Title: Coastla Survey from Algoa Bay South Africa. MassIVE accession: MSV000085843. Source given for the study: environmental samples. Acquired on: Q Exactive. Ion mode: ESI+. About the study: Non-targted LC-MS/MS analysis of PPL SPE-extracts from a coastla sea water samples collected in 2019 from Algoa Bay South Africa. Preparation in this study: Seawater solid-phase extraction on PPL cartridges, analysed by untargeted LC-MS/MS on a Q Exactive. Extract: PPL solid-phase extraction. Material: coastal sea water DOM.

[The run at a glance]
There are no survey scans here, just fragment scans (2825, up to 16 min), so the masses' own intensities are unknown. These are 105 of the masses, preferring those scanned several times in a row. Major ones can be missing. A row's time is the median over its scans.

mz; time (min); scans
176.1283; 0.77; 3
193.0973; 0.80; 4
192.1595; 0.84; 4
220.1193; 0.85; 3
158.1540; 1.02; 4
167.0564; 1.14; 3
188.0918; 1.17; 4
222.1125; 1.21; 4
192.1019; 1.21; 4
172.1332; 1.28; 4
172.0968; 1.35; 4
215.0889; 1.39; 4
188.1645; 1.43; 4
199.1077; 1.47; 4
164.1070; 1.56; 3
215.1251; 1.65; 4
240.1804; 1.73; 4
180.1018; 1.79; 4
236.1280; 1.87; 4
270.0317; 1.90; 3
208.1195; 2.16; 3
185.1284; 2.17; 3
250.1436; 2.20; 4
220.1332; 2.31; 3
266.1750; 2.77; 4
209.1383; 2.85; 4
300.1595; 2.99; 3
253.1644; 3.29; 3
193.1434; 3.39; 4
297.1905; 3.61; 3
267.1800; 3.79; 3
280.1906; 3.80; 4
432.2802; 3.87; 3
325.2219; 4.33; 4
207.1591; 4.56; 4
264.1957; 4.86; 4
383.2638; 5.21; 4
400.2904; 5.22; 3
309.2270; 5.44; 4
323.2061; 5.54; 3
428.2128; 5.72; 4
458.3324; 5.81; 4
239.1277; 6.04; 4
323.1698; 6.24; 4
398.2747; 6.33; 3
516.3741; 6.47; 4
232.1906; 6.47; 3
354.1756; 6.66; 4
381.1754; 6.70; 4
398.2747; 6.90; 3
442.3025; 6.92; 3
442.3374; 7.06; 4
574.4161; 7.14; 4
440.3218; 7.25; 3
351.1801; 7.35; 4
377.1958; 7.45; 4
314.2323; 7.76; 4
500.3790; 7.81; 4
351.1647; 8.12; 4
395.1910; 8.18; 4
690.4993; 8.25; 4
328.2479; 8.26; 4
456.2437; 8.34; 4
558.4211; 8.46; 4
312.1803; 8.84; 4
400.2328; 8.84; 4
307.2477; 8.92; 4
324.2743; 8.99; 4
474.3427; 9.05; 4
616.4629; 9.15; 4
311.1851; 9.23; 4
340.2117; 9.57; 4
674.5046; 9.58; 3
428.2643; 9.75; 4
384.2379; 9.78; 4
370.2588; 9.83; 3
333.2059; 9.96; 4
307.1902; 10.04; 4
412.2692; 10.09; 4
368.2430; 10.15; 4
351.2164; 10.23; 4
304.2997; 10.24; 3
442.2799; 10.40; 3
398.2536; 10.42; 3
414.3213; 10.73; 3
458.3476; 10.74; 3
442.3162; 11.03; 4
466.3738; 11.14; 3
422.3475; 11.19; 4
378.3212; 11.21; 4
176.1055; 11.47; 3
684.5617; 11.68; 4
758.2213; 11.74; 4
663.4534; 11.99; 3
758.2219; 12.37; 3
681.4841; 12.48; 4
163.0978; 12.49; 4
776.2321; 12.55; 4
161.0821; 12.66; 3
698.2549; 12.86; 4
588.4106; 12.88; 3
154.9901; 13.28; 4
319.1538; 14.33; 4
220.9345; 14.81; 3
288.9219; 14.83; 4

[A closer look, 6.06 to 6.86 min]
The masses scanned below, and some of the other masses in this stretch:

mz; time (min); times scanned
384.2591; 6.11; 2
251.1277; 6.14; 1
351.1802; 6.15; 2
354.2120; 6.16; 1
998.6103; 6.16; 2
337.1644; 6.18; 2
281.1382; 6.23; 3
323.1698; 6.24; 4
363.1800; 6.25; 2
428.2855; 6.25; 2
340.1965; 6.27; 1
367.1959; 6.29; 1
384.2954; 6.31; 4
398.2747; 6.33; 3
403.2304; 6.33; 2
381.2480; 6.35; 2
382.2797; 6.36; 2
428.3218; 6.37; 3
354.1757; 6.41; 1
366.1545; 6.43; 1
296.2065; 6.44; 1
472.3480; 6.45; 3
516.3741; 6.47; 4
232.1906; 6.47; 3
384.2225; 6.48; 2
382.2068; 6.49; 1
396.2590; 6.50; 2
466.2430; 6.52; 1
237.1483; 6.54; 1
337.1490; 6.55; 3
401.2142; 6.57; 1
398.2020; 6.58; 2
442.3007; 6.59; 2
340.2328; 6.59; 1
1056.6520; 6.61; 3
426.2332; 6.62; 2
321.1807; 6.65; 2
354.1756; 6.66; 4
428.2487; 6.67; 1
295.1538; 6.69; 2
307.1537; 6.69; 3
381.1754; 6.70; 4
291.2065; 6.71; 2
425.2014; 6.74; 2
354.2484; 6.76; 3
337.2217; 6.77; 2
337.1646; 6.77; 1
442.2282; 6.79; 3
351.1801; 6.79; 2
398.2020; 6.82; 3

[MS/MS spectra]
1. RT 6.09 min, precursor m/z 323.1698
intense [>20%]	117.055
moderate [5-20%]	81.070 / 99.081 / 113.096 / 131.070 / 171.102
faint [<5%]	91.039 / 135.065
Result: Tentative composition C14H27O8+.
Peak formulas, by exact mass: 81.070 C6H9+ | 91.039 C3H7O3+ | 99.081 C6H11O+ | 113.096 C7H13O+ | 117.055 C5H9O3+ | 131.070 C6H11O3+ | 171.102 C9H15O3+

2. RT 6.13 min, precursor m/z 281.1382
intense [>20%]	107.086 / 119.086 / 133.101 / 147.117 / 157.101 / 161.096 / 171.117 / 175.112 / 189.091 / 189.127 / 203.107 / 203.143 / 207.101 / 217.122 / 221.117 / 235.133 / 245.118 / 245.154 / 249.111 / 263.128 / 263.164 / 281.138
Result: Likely formula C15H20O5 ([M+H]+, ion C15H21O5+).
Peak formulas, by exact mass: 107.086 C8H11+ | 119.086 C9H11+ | 147.117 C11H15+ | 157.101 C12H13+ | 161.096 C11H13O+ | 171.117 C13H15+ | 175.112 C12H15O+ | 189.091 C12H13O2+ | 189.127 C13H17O+ | 203.107 C13H15O2+ | 203.143 C14H19O+ | 207.101 C12H15O3+ | 217.122 C14H17O2+ | 221.117 C13H17O3+ | 235.133 C14H19O3+ | 245.118 C15H17O3+ | 249.111 C14H17O4+ | 263.128 C15H19O4+ | 281.138 C15H21O5+ precursor

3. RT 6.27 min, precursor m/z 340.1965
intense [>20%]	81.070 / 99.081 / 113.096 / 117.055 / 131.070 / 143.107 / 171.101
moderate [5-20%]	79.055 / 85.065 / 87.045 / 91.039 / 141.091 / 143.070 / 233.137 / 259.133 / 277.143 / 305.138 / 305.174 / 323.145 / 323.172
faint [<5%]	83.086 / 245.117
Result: Likely formula C14H26O8 ([M+NH4]+, ion C14H30NO8+).
Peak formulas, by exact mass: 79.055 C6H7+ | 81.070 C6H9+ | 83.086 C6H11+ | 85.065 C5H9O+ | 87.045 C4H7O2+ | 91.039 C3H7O3+ | 99.081 C6H11O+ | 113.096 C7H13O+ | 117.055 C5H9O3+ | 131.070 C6H11O3+ | 141.091 C8H13O2+ | 143.070 C7H11O3+ | 143.107 C8H15O2+ | 171.101 C9H15O3+

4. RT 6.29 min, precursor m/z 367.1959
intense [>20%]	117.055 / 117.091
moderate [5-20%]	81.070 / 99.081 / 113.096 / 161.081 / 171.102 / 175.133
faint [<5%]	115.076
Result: Likely formula C16H30O9 ([M+H]+, ion C16H31O9+).
Peak formulas, by exact mass: 81.070 C6H9+ | 99.081 C6H11O+ | 113.096 C7H13O+ | 115.076 C6H11O2+ | 117.055 C5H9O3+ | 117.091 C6H13O2+ | 161.081 C7H13O4+ | 171.102 C9H15O3+ | 175.133 C9H19O3+

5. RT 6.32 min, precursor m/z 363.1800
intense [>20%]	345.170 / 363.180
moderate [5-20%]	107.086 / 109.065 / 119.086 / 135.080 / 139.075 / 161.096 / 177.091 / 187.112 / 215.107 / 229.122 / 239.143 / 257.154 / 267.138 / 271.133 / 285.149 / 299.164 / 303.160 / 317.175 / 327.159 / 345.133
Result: Likely formula C20H26O6 ([M+H]+, ion C20H27O6+).
Peak formulas, by exact mass: 107.086 C8H11+ | 109.065 C7H9O+ | 119.086 C9H11+ | 139.075 C8H11O2+ | 161.096 C11H13O+ | 177.091 C11H13O2+ | 187.112 C13H15O+ | 215.107 C14H15O2+ | 229.122 C15H17O2+ | 239.143 C17H19O+ | 257.154 C17H21O2+ | 267.138 C18H19O2+ | 271.133 C17H19O3+ | 285.149 C18H21O3+ | 299.164 C19H23O3+ | 303.160 C18H23O4+ | 317.175 C19H25O4+ | 327.159 C20H23O4+ | 345.170 C20H25O5+ | 363.180 C20H27O6+ precursor

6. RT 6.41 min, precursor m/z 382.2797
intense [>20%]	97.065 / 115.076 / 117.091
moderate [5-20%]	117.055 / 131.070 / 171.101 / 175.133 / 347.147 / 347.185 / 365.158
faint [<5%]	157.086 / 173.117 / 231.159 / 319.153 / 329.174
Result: Likely formula C18H36O7 ([M+NH4]+, ion C18H40NO7+).
Peak formulas, by exact mass: 97.065 C6H9O+ | 115.076 C6H11O2+ | 117.055 C5H9O3+ | 117.091 C6H13O2+ | 131.070 C6H11O3+ | 157.086 C8H13O3+ | 171.101 C9H15O3+ | 173.117 C9H17O3+ | 175.133 C9H19O3+
Ranked candidates for C18H36O7 [M+NH4]+: CC(O)COC(C)COC(C)COC(C)COC(C)COCC1CO1 (in silico): 7% | CC(O)COC(C)COCC(C)OCC(C)OCC1COC(C)(C)O1: 4% | CC(=O)COCC(C)OCC(C)OCC(C)OCC(C)OCC(C)O (in silico): 3% | none of these: 86%

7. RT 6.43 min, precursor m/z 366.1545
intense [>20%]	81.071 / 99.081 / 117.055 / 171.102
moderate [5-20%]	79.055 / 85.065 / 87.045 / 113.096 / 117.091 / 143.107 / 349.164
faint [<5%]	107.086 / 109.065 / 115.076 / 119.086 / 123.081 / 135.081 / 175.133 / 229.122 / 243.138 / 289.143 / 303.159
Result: Tentative composition C18H24NO7+.
Peak formulas, by exact mass: 79.055 C6H7+ | 81.071 C6H9+ | 85.065 C5H9O+ | 87.045 C4H7O2+ | 99.081 C6H11O+ | 107.086 C8H11+ | 109.065 C7H9O+ | 113.096 C7H13O+ | 115.076 C6H11O2+ | 117.055 C5H9O3+ | 117.091 C6H13O2+ | 119.086 C9H11+ | 123.081 C8H11O+ | 143.107 C8H15O2+ | 171.102 C9H15O3+ | 175.133 C9H19O3+ | 229.122 C15H17O2+ | 243.138 C16H19O2+ | 289.143 C17H21O4+

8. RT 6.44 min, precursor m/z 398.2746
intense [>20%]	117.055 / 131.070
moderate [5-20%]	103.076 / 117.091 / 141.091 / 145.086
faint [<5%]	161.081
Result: Likely formula C18H36O8 ([M+NH4]+, ion C18H40NO8+).
Peak formulas, by exact mass: 103.076 C5H11O2+ | 117.055 C5H9O3+ | 117.091 C6H13O2+ | 131.070 C6H11O3+ | 141.091 C8H13O2+ | 145.086 C7H13O3+ | 161.081 C7H13O4+

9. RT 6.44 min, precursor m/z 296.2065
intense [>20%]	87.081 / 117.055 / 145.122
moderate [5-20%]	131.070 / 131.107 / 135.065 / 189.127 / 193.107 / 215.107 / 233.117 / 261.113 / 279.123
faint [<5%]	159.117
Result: Likely formula C13H26O6 ([M+NH4]+, ion C13H30NO6+).
Peak formulas, by exact mass: 87.081 C5H11O+ | 117.055 C5H9O3+ | 131.070 C6H11O3+ | 131.107 C7H15O2+ | 145.122 C8H17O2+ | 159.117 C12H15+ | 193.107 C8H17O5+

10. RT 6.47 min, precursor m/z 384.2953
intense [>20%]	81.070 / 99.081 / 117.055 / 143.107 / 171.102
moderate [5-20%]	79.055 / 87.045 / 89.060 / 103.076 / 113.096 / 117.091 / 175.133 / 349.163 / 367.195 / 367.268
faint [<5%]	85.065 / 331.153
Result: Tentative composition C18H42NO7+.
Peak formulas, by exact mass: 79.055 C6H7+ | 81.070 C6H9+ | 85.065 C5H9O+ | 87.045 C4H7O2+ | 89.060 C4H9O2+ | 99.081 C6H11O+ | 103.076 C5H11O2+ | 113.096 C7H13O+ | 117.055 C5H9O3+ | 117.091 C6H13O2+ | 143.107 C8H15O2+ | 171.102 C9H15O3+ | 175.133 C9H19O3+ | 367.268 C18H39O7+

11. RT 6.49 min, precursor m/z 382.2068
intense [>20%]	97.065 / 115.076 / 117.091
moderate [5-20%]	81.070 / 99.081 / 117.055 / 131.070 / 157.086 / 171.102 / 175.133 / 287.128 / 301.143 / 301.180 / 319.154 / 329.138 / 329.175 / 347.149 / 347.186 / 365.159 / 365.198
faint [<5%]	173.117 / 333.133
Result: Tentative composition C16H32NO9+. This ion alone may not settle the call.
Peak formulas, by exact mass: 81.070 C6H9+ | 97.065 C6H9O+ | 99.081 C6H11O+ | 115.076 C6H11O2+ | 117.055 C5H9O3+ | 117.091 C6H13O2+ | 131.070 C6H11O3+ | 157.086 C8H13O3+ | 171.102 C9H15O3+ | 173.117 C9H17O3+ | 175.133 C9H19O3+

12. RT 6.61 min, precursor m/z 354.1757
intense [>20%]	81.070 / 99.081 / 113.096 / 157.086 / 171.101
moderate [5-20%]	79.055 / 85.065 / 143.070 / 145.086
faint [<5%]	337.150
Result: Likely formula C14H24O9 ([M+NH4]+, ion C14H28NO9+).
Peak formulas, by exact mass: 79.055 C6H7+ | 81.070 C6H9+ | 85.065 C5H9O+ | 99.081 C6H11O+ | 113.096 C7H13O+ | 143.070 C7H11O3+ | 145.086 C7H13O3+ | 157.086 C8H13O3+ | 171.101 C9H15O3+ | 337.150 C14H25O9+

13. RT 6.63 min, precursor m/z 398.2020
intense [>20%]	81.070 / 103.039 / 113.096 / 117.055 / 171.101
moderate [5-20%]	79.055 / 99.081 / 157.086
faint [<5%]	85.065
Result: Composition C16H32NO10+; not identified further. This ion alone may not settle the call.
Peak formulas, by exact mass: 79.055 C6H7+ | 81.070 C6H9+ | 85.065 C5H9O+ | 99.081 C6H11O+ | 103.039 C4H7O3+ | 113.096 C7H13O+ | 117.055 C5H9O3+ | 157.086 C8H13O3+ | 171.101 C9H15O3+

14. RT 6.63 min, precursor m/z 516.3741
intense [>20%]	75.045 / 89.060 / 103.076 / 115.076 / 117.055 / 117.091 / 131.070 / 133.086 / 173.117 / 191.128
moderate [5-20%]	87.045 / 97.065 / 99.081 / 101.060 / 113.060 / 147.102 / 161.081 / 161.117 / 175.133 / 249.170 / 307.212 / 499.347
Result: Likely formula C24H50O10 ([M+NH4]+, ion C24H54NO10+). Class: Organooxygen compounds.
Peak formulas, by exact mass: 75.045 C3H7O2+ | 87.045 C4H7O2+ | 89.060 C4H9O2+ | 97.065 C6H9O+ | 99.081 C6H11O+ | 101.060 C5H9O2+ | 103.076 C5H11O2+ | 113.060 C6H9O2+ | 115.076 C6H11O2+ | 117.055 C5H9O3+ | 117.091 C6H13O2+ | 131.070 C6H11O3+ | 147.102 C7H15O3+ | 161.081 C7H13O4+ | 161.117 C8H17O3+ | 173.117 C9H17O3+ | 175.133 C9H19O3+ | 191.128 C9H19O4+ | 249.170 C12H25O5+ | 499.347 C24H51O10+

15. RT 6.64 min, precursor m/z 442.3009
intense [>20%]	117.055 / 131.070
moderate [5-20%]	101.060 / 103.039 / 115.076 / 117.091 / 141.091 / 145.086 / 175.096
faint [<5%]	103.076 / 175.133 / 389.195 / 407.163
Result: Likely formula C20H40O9 ([M+NH4]+, ion C20H44NO9+).
Peak formulas, by exact mass: 101.060 C5H9O2+ | 103.039 C4H7O3+ | 103.076 C5H11O2+ | 115.076 C6H11O2+ | 117.055 C5H9O3+ | 117.091 C6H13O2+ | 131.070 C6H11O3+ | 141.091 C8H13O2+ | 145.086 C7H13O3+ | 175.096 C8H15O4+ | 175.133 C9H19O3+

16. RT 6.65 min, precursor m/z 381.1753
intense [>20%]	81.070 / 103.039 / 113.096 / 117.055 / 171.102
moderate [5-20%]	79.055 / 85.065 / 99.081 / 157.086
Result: Likely formula C16H28O10 ([M+H]+, ion C16H29O10+).
Peak formulas, by exact mass: 79.055 C6H7+ | 81.070 C6H9+ | 85.065 C5H9O+ | 99.081 C6H11O+ | 103.039 C4H7O3+ | 113.096 C7H13O+ | 117.055 C5H9O3+ | 157.086 C8H13O3+ | 171.102 C9H15O3+

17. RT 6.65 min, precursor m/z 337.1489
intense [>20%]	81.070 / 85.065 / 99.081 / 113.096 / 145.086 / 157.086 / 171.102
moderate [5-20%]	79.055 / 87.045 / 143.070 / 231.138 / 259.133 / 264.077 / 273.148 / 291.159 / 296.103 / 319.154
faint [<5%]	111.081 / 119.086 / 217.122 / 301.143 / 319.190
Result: Tentative composition C14H25O9+. This ion alone may not settle the call.
Peak formulas, by exact mass: 79.055 C6H7+ | 81.070 C6H9+ | 85.065 C5H9O+ | 87.045 C4H7O2+ | 99.081 C6H11O+ | 111.081 C7H11O+ | 113.096 C7H13O+ | 119.086 C9H11+ | 143.070 C7H11O3+ | 145.086 C7H13O3+ | 157.086 C8H13O3+ | 171.102 C9H15O3+

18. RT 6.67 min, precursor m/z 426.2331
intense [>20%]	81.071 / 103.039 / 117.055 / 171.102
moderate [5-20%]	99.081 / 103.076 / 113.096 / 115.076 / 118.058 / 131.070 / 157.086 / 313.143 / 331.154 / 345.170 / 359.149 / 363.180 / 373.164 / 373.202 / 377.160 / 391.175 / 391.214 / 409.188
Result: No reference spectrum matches. Formula candidates: C18H36NO10+, score 0.58. Top candidate: [M+NH4]+ of C18H32O10. If C18H36NO10+: fragments: 171.102 C9H15O3+, 157.086 C8H13O3+, 131.070 C6H11O3+, 117.055 C5H9O3+, 115.076 C6H11O2+, 113.096 C7H13O+, 103.076 C5H11O2+, 103.039 C4H7O3+, 99.081 C6H11O+, 81.071 C6H9+.

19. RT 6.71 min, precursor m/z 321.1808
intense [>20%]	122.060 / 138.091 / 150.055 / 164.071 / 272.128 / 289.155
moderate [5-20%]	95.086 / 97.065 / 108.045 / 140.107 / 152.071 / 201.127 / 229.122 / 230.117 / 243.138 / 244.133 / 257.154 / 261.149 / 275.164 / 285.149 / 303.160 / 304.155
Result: Composition C17H25N2O4+; not identified further.
Peak formulas, by exact mass: 95.086 C7H11+ | 97.065 C6H9O+ | 108.045 C6H6NO+ | 122.060 C7H8NO+ | 138.091 C8H12NO+ | 140.107 C8H14NO+ | 150.055 C8H8NO2+ | 152.071 C8H10NO2+ | 164.071 C9H10NO2+ | 201.127 C14H17O+ | 229.122 C15H17O2+ | 230.117 C14H16NO2+ | 243.138 C16H19O2+ | 244.133 C15H18NO2+ | 261.149 C16H21O3+ | 272.128 C16H18NO3+ | 289.155 C16H21N2O3+ | 304.155 C17H22NO4+

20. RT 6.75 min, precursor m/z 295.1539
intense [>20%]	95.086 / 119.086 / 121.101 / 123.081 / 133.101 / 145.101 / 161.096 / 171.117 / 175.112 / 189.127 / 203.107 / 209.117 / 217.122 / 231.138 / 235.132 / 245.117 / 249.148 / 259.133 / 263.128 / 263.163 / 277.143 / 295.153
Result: Likely formula C16H22O5 ([M+H]+, ion C16H23O5+).
Peak formulas, by exact mass: 95.086 C7H11+ | 119.086 C9H11+ | 123.081 C8H11O+ | 145.101 C11H13+ | 161.096 C11H13O+ | 171.117 C13H15+ | 175.112 C12H15O+ | 189.127 C13H17O+ | 203.107 C13H15O2+ | 209.117 C12H17O3+ | 217.122 C14H17O2+ | 231.138 C15H19O2+ | 235.132 C14H19O3+ | 245.117 C15H17O3+ | 249.148 C15H21O3+ | 259.133 C16H19O3+ | 263.128 C15H19O4+ | 277.143 C16H21O4+ | 295.153 C16H23O5+ precursor

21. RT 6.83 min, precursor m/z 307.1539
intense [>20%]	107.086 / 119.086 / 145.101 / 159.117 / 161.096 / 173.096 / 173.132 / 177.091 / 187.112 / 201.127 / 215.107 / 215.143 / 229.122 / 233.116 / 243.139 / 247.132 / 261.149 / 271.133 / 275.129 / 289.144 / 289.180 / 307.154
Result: Composition C17H23O5+; not identified further.
Peak formulas, by exact mass: 107.086 C8H11+ | 119.086 C9H11+ | 145.101 C11H13+ | 159.117 C12H15+ | 161.096 C11H13O+ | 173.096 C12H13O+ | 173.132 C13H17+ | 177.091 C11H13O2+ | 187.112 C13H15O+ | 201.127 C14H17O+ | 215.107 C14H15O2+ | 215.143 C15H19O+ | 229.122 C15H17O2+ | 233.116 C14H17O3+ | 243.139 C16H19O2+ | 247.132 C15H19O3+ | 261.149 C16H21O3+ | 271.133 C17H19O3+ | 289.144 C17H21O4+ | 307.154 C17H23O5+ precursor

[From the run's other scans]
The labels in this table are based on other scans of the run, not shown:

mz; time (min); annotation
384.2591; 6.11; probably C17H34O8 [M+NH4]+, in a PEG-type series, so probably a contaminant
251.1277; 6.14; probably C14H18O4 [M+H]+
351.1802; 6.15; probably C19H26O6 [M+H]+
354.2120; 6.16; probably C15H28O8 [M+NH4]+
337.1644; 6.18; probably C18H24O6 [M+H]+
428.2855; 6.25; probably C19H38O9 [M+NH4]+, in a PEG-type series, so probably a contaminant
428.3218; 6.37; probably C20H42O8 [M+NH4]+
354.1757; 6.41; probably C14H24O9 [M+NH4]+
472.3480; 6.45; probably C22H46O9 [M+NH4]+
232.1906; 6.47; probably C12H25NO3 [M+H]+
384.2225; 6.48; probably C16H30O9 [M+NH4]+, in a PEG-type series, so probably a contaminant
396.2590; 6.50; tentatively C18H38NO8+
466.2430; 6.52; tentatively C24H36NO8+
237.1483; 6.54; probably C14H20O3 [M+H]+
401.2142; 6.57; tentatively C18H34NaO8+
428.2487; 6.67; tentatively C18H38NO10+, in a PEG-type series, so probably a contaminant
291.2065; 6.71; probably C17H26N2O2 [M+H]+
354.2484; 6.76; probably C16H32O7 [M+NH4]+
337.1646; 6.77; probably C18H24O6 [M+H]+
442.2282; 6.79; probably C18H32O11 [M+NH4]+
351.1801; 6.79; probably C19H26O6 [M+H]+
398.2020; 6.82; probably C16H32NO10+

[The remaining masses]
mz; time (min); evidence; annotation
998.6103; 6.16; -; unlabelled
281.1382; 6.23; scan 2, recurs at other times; probably C15H20O5 [M+H]+ (perhaps background, or a peak's tail)
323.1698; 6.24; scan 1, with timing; probably [M+H]+ of the molecule that gives 340.1965 (C14H26O8), in a PEG-type series, so probably a contaminant
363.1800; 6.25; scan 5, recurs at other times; probably C20H26O6 [M+H]+ (perhaps background, or a peak's tail)
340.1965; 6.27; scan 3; probably C14H26O8 [M+NH4]+, in a PEG-type series, so probably a contaminant
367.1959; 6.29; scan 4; probably C16H30O9 [M+H]+
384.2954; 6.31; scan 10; tentatively C18H42NO7+
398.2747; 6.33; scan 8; probably C18H36O8 [M+NH4]+
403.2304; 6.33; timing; probably [M+Na]+ of the molecule that gives 398.2747 (C18H36O8)
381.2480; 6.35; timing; probably [M+H]+ of the molecule that gives 398.2747 (C18H36O8)
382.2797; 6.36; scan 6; probably C18H36O7 [M+NH4]+
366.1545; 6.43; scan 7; tentatively C18H24NO7+
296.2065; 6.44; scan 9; probably C13H26O6 [M+NH4]+, in a PEG-type series, so probably a contaminant
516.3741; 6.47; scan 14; probably C24H50O10 [M+NH4]+
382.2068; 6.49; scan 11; tentatively C16H32NO9+
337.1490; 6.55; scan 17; tentatively C14H25O9+
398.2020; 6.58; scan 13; probably C16H32NO10+
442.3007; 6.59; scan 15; probably C20H40O9 [M+NH4]+
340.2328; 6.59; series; likely a PEG-type polymer or detergent, one of a series with steps of C2H4O
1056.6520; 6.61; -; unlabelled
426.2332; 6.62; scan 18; unlabelled
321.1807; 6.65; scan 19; C17H25N2O4+
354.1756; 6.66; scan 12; probably C14H24O9 [M+NH4]+
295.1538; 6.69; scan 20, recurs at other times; probably C16H22O5 [M+H]+ (perhaps background, or a peak's tail)
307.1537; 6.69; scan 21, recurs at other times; C17H23O5+ (perhaps background, or a peak's tail)
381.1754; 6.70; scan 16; probably C16H28O10 [M+H]+
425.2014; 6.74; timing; probably [M+H]+ of the molecule that gives 442.2282 (C18H32O11)
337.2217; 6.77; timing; probably [M+H]+ of the molecule that gives 354.2484 (C16H32O7)

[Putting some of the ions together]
- At 6.27 min, 2 masses probably come from one molecule, C14H26O8, in a PEG-type series, so probably a contaminant: 340.1965 [M+NH4]+ and 323.1698 [M+H]+.
- At 6.33 min, 3 masses probably come from one molecule, C18H36O8: 398.2747 [M+NH4]+, 381.2480 [M+H]+ and 403.2304 [M+Na]+.
- At 6.76 min, 2 masses probably come from one molecule, C16H32O7: 354.2484 [M+NH4]+ and 337.2217 [M+H]+.
- At 6.79 min, 2 masses probably come from one molecule, C18H32O11: 442.2282 [M+NH4]+ and 425.2014 [M+H]+.